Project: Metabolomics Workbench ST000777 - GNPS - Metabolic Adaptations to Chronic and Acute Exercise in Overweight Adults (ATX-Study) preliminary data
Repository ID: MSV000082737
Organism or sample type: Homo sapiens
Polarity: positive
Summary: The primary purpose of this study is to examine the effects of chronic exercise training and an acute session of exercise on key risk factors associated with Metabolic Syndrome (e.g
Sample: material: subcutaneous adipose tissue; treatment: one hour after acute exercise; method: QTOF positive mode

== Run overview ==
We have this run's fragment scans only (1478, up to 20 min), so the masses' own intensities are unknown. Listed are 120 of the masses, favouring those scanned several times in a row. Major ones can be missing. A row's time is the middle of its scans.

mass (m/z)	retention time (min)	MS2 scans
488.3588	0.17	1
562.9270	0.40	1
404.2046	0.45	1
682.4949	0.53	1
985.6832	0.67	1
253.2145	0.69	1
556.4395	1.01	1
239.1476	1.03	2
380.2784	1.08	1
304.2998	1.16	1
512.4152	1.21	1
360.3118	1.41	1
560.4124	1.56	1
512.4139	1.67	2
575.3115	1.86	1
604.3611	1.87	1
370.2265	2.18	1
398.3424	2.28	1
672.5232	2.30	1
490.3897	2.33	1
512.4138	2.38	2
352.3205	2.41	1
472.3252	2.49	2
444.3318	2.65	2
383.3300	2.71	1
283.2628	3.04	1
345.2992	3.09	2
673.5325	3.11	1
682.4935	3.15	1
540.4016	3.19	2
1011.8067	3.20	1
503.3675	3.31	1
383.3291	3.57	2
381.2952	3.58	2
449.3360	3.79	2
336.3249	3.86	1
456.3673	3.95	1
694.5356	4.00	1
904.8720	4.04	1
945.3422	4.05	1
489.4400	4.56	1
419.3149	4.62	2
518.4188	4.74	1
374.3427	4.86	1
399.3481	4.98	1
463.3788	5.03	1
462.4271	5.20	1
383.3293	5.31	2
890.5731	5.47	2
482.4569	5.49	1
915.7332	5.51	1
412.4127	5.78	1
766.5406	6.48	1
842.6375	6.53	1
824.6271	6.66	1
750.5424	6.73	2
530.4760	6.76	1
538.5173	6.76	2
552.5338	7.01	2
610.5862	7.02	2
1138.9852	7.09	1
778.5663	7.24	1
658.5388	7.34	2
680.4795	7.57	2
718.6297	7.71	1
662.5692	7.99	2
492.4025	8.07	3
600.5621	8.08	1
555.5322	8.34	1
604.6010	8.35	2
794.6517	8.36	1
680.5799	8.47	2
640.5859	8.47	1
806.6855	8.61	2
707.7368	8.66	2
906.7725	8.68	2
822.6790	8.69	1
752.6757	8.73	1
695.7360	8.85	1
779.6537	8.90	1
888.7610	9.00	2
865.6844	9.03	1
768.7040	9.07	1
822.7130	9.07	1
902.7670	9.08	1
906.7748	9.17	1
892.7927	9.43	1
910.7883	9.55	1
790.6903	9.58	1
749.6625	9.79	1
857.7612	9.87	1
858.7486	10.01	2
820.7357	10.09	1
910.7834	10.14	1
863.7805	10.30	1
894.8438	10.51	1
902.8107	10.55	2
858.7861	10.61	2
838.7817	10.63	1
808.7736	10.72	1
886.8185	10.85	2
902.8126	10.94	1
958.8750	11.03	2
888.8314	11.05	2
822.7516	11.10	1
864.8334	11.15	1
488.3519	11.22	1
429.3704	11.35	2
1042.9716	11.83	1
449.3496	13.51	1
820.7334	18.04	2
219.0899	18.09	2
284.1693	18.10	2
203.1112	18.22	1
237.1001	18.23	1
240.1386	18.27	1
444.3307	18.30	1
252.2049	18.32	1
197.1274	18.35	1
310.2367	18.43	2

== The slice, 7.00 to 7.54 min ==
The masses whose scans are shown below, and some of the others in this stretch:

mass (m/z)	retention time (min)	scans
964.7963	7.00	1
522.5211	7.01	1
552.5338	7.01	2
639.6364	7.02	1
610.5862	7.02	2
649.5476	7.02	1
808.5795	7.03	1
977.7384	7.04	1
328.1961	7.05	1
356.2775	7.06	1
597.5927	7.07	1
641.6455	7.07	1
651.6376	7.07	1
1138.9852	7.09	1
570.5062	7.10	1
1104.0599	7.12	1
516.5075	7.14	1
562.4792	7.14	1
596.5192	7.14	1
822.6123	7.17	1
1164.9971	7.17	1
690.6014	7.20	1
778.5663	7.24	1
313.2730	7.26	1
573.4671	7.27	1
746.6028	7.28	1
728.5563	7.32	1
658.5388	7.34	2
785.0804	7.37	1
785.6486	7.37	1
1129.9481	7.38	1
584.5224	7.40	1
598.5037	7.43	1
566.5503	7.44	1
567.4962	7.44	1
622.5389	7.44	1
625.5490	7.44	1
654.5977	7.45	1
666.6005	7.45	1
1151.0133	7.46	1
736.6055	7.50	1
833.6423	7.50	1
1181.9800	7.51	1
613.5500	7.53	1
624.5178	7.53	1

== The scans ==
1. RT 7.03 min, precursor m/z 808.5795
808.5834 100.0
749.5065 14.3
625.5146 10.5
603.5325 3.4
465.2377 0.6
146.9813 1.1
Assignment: Ion formula probably C44H84NNaO8P+. Likely class: Glycerophospholipids.
Peaks: m/z 146.9813 C2H5NaO4P+; m/z 749.5065 C41H75NaO8P+ loss of C3H9N; m/z 808.5834 C44H84NNaO8P+ precursor

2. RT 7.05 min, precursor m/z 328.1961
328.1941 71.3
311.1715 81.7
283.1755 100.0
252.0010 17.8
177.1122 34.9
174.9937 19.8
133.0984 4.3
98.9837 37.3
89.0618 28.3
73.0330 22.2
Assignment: Losses from the precursor: NH3 to 311.1715, CH3NO to 283.1755. Formula: undetermined. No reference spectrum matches.

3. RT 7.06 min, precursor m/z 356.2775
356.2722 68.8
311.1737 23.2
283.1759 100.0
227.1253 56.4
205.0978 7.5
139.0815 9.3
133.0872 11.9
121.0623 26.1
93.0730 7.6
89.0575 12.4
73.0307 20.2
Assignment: Ion formula probably C20H38NO4+. The call may need more than this one scan.

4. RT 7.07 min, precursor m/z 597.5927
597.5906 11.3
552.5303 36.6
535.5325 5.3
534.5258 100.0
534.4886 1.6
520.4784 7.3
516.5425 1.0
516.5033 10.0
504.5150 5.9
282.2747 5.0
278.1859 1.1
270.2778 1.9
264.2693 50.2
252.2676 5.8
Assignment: Likely inorganic or metal-containing ion.

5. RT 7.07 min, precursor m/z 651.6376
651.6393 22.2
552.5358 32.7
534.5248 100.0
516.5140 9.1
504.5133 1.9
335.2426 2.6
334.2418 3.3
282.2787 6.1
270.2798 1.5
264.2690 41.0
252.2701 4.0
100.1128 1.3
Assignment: Lipid Cer 41:2;O2 (C41H79NO3, [M+NH4]+); chains and positions are not fixed.
Peaks: m/z 252.2701 C17H34N+; m/z 264.2690 C18H34N+; m/z 282.2787 C18H36NO+; m/z 534.5248 C35H68NO2+; m/z 552.5358 C35H70NO3+ loss of C6H13N; m/z 651.6393 C41H83N2O3+ precursor

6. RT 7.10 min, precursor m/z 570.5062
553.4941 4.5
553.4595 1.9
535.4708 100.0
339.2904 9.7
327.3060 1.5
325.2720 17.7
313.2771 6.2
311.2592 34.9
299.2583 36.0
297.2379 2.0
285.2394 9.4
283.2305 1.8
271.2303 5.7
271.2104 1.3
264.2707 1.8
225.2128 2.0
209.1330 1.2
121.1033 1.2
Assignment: DG 31:1, C34H64O5, [M+NH4]+; diacylglycerol by its class-specific fragments. Sum composition; the individual chains are not resolved.
Peaks: m/z 299.2583 C18H35O3+; m/z 311.2592 C19H35O3+; m/z 325.2720 C20H37O3+; m/z 339.2904 C21H39O3+; m/z 535.4708 C34H63O4+ loss of H2O + NH3

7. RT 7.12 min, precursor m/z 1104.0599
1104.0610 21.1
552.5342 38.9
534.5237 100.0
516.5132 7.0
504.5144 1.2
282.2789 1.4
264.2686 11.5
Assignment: Ion formula probably C70H139N2O6+. Much of the strong signal is not assigned to this ion.

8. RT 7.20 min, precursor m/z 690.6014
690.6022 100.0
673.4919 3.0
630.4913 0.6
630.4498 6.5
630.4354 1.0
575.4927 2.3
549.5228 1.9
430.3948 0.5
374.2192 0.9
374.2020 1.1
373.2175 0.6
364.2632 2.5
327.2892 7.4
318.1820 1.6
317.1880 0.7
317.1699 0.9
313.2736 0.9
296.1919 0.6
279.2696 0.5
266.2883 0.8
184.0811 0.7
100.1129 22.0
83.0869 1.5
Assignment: Tentative formulas, best first: C43H80NO5+ 0.56. If C43H80NO5+: assigned ions: 549.5228 C36H69O3+, 364.2632 C25H34NO+, 327.2892 C20H39O3+. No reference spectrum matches.

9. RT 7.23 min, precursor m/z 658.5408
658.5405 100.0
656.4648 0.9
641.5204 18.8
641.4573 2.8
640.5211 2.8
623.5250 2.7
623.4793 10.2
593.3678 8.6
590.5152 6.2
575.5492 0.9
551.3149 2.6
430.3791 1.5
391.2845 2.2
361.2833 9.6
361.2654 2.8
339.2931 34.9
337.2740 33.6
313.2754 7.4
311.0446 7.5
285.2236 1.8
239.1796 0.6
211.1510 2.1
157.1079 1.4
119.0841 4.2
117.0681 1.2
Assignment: Ion formula probably C41H72NO5+. Likely class: Glycerolipids. A better scan would help confirm this.
Peaks: m/z 313.2754 C19H37O3+; m/z 337.2740 C21H37O3+; m/z 339.2931 C24H37N+•; m/z 391.2845 C24H39O4+; m/z 590.5152 C37H68NO4+ loss of C4H4O; m/z 658.5405 C41H72NO5+ precursor

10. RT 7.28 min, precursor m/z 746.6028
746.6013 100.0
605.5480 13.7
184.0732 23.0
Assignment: Likely the lipid PC O-34:1 (C42H84NO7P, [M+H]+).
Peaks: m/z 184.0732 C5H15NO4P+; m/z 605.5480 C39H73O4+; m/z 746.6013 C42H85NO7P+ precursor

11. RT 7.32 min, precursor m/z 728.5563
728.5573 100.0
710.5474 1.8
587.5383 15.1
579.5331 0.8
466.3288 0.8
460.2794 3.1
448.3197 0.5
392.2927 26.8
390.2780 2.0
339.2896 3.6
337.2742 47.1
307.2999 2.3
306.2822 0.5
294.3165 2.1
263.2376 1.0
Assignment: Tentatively the lipid PE O-36:3 (C41H78NO7P, [M+H]+).
Peaks: m/z 294.3165 C20H40N+; m/z 307.2999 C21H39O+; m/z 337.2742 C21H37O3+; m/z 339.2896 C21H39O3+; m/z 392.2927 C20H43NO4P+; m/z 587.5383 C39H71O3+; m/z 728.5573 C41H79NO7P+ precursor

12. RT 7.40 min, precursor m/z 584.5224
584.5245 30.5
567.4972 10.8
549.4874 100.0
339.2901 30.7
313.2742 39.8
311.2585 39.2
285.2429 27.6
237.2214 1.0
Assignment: Level 3: DG 32:1 | C35H66O5 | [M+NH4]+.
Peaks: m/z 285.2429 C17H33O3+; m/z 311.2585 C19H35O3+; m/z 313.2742 C19H37O3+; m/z 339.2901 C21H39O3+; m/z 549.4874 C35H65O4+ loss of H2O + NH3; m/z 567.4972 C35H67O5+ loss of NH3; m/z 584.5245 C35H70NO5+ precursor

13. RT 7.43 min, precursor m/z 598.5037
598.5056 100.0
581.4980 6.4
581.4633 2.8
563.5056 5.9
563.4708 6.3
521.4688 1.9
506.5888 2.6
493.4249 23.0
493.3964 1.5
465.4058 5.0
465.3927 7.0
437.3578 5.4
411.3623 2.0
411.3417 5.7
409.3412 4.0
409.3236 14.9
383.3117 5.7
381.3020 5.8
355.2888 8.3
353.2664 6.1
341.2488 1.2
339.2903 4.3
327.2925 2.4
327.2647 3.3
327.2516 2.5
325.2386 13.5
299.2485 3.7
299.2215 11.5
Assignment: Ion formula probably C35H68NO6+. A better scan would help confirm this.

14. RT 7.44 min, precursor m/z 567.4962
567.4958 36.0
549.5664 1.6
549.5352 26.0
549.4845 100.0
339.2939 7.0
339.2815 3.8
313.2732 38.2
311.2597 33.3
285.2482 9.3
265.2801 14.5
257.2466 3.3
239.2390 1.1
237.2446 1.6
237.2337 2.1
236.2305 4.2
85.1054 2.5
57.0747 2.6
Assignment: Appears at about the same time as scan 12, and the two masses fit one molecule, C35H66O5, as [M+NH4]+ there and [M+H]+ here. That would make the ion C35H67O5+.

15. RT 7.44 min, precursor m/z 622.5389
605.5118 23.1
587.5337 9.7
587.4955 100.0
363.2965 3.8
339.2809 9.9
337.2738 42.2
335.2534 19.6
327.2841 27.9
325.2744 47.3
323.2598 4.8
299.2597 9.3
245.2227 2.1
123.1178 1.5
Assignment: Composition C38H72NO5+; not identified further. A better scan would help confirm this.

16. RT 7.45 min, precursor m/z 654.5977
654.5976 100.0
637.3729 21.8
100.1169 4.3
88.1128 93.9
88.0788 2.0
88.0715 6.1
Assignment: Fragments with one fitting formula: 88.1128 C5H14N+. Tentative formulas, best first: C40H80NO5+ 0.22. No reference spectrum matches.

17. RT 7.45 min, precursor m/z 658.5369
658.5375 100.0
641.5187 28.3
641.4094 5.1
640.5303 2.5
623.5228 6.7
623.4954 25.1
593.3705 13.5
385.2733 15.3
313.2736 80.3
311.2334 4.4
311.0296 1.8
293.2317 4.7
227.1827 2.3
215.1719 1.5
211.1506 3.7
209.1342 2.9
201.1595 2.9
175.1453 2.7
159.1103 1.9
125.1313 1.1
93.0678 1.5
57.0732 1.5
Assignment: Ion C41H72NO5+, likely [M+NH4]+ of C41H68O5; structure open. Likely class: Glycerolipids. A better scan would help confirm this.
Peaks: m/z 293.2317 C15H33O5+; m/z 313.2736 C19H37O3+; m/z 385.2733 C25H37O3+; m/z 658.5375 C41H72NO5+ precursor

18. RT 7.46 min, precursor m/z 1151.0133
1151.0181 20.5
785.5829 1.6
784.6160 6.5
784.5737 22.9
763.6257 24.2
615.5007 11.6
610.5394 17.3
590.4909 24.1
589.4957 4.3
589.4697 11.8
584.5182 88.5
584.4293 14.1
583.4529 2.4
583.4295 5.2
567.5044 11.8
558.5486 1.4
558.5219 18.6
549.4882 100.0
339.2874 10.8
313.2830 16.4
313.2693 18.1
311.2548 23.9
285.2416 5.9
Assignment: Elutes with scan 12, and the two masses fit one molecule, C35H66O5, as [M+NH4]+ there and [2M+NH4]+ here. That would make the ion C70H136NO10+.

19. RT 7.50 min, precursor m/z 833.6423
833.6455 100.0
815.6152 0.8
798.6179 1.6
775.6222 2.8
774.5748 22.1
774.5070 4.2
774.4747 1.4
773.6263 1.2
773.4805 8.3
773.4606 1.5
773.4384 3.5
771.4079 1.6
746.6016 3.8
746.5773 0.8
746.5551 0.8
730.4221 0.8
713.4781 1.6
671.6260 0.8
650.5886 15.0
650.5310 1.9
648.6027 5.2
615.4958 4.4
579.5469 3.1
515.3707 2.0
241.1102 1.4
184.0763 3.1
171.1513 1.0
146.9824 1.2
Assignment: Tentatively the lipid SM 42:3;O2 (C47H91N2O6P, [M+Na]+). A better scan would help confirm this.
Peaks: m/z 146.9824 C2H5NaO4P+; m/z 184.0763 C12H10NO+; m/z 773.6263 C45H87N2NaO4P+ loss of C2H4O2; m/z 774.5748 C44H82NNaO6P+ loss of C3H9N; m/z 833.6455 C47H91N2NaO6P+ precursor

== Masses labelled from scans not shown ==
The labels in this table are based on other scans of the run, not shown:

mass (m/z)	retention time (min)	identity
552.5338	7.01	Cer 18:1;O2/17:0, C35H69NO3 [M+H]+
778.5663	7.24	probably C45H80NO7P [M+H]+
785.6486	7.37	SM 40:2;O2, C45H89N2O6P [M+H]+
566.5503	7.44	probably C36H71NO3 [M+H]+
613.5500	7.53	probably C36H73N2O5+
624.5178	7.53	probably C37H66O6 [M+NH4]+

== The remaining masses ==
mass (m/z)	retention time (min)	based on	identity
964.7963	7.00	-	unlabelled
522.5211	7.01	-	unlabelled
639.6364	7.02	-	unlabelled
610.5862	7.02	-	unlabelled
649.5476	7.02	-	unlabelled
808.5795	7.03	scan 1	tentatively C44H84NNaO8P+
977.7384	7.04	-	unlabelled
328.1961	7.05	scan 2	unlabelled
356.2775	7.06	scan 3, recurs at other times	tentatively C20H38NO4+ (perhaps background, or a peak's tail)
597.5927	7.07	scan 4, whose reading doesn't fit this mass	unlabelled
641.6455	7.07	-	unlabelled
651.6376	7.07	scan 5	Cer 41:2;O2, C41H79NO3 [M+NH4]+
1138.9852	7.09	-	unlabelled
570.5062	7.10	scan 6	DG 31:1, C34H64O5 [M+NH4]+
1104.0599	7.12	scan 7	tentatively C70H139N2O6+ (the spectrum may be mixed)
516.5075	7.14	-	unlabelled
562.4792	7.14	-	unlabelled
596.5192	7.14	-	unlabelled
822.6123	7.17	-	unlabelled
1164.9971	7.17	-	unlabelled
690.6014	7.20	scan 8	unlabelled
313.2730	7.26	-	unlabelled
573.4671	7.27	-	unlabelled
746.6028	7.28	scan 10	likely PC O-34:1, C42H84NO7P [M+H]+
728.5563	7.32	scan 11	tentatively PE O-36:3, C41H78NO7P [M+H]+
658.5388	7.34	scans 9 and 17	probably C41H68O5 [M+NH4]+
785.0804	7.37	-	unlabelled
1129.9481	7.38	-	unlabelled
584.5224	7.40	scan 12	DG 32:1, C35H66O5 [M+NH4]+
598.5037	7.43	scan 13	tentatively C35H68NO6+
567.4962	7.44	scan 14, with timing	probably [M+H]+ of the molecule that gives 584.5224 (DG 32:1)
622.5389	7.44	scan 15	probably C38H72NO5+
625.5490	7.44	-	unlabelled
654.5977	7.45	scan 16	unlabelled
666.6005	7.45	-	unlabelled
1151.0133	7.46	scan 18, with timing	probably [2M+NH4]+ of the molecule that gives 584.5224 (DG 32:1)
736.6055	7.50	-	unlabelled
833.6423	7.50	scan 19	tentatively SM 42:3;O2, C47H91N2O6P [M+Na]+
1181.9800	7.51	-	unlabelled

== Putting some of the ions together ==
- At 7.40 min, 3 masses probably come from one molecule, DG 32:1 (C35H66O5): 584.5224 [M+NH4]+, 567.4962 [M+H]+ and 1151.0133 [2M+NH4]+.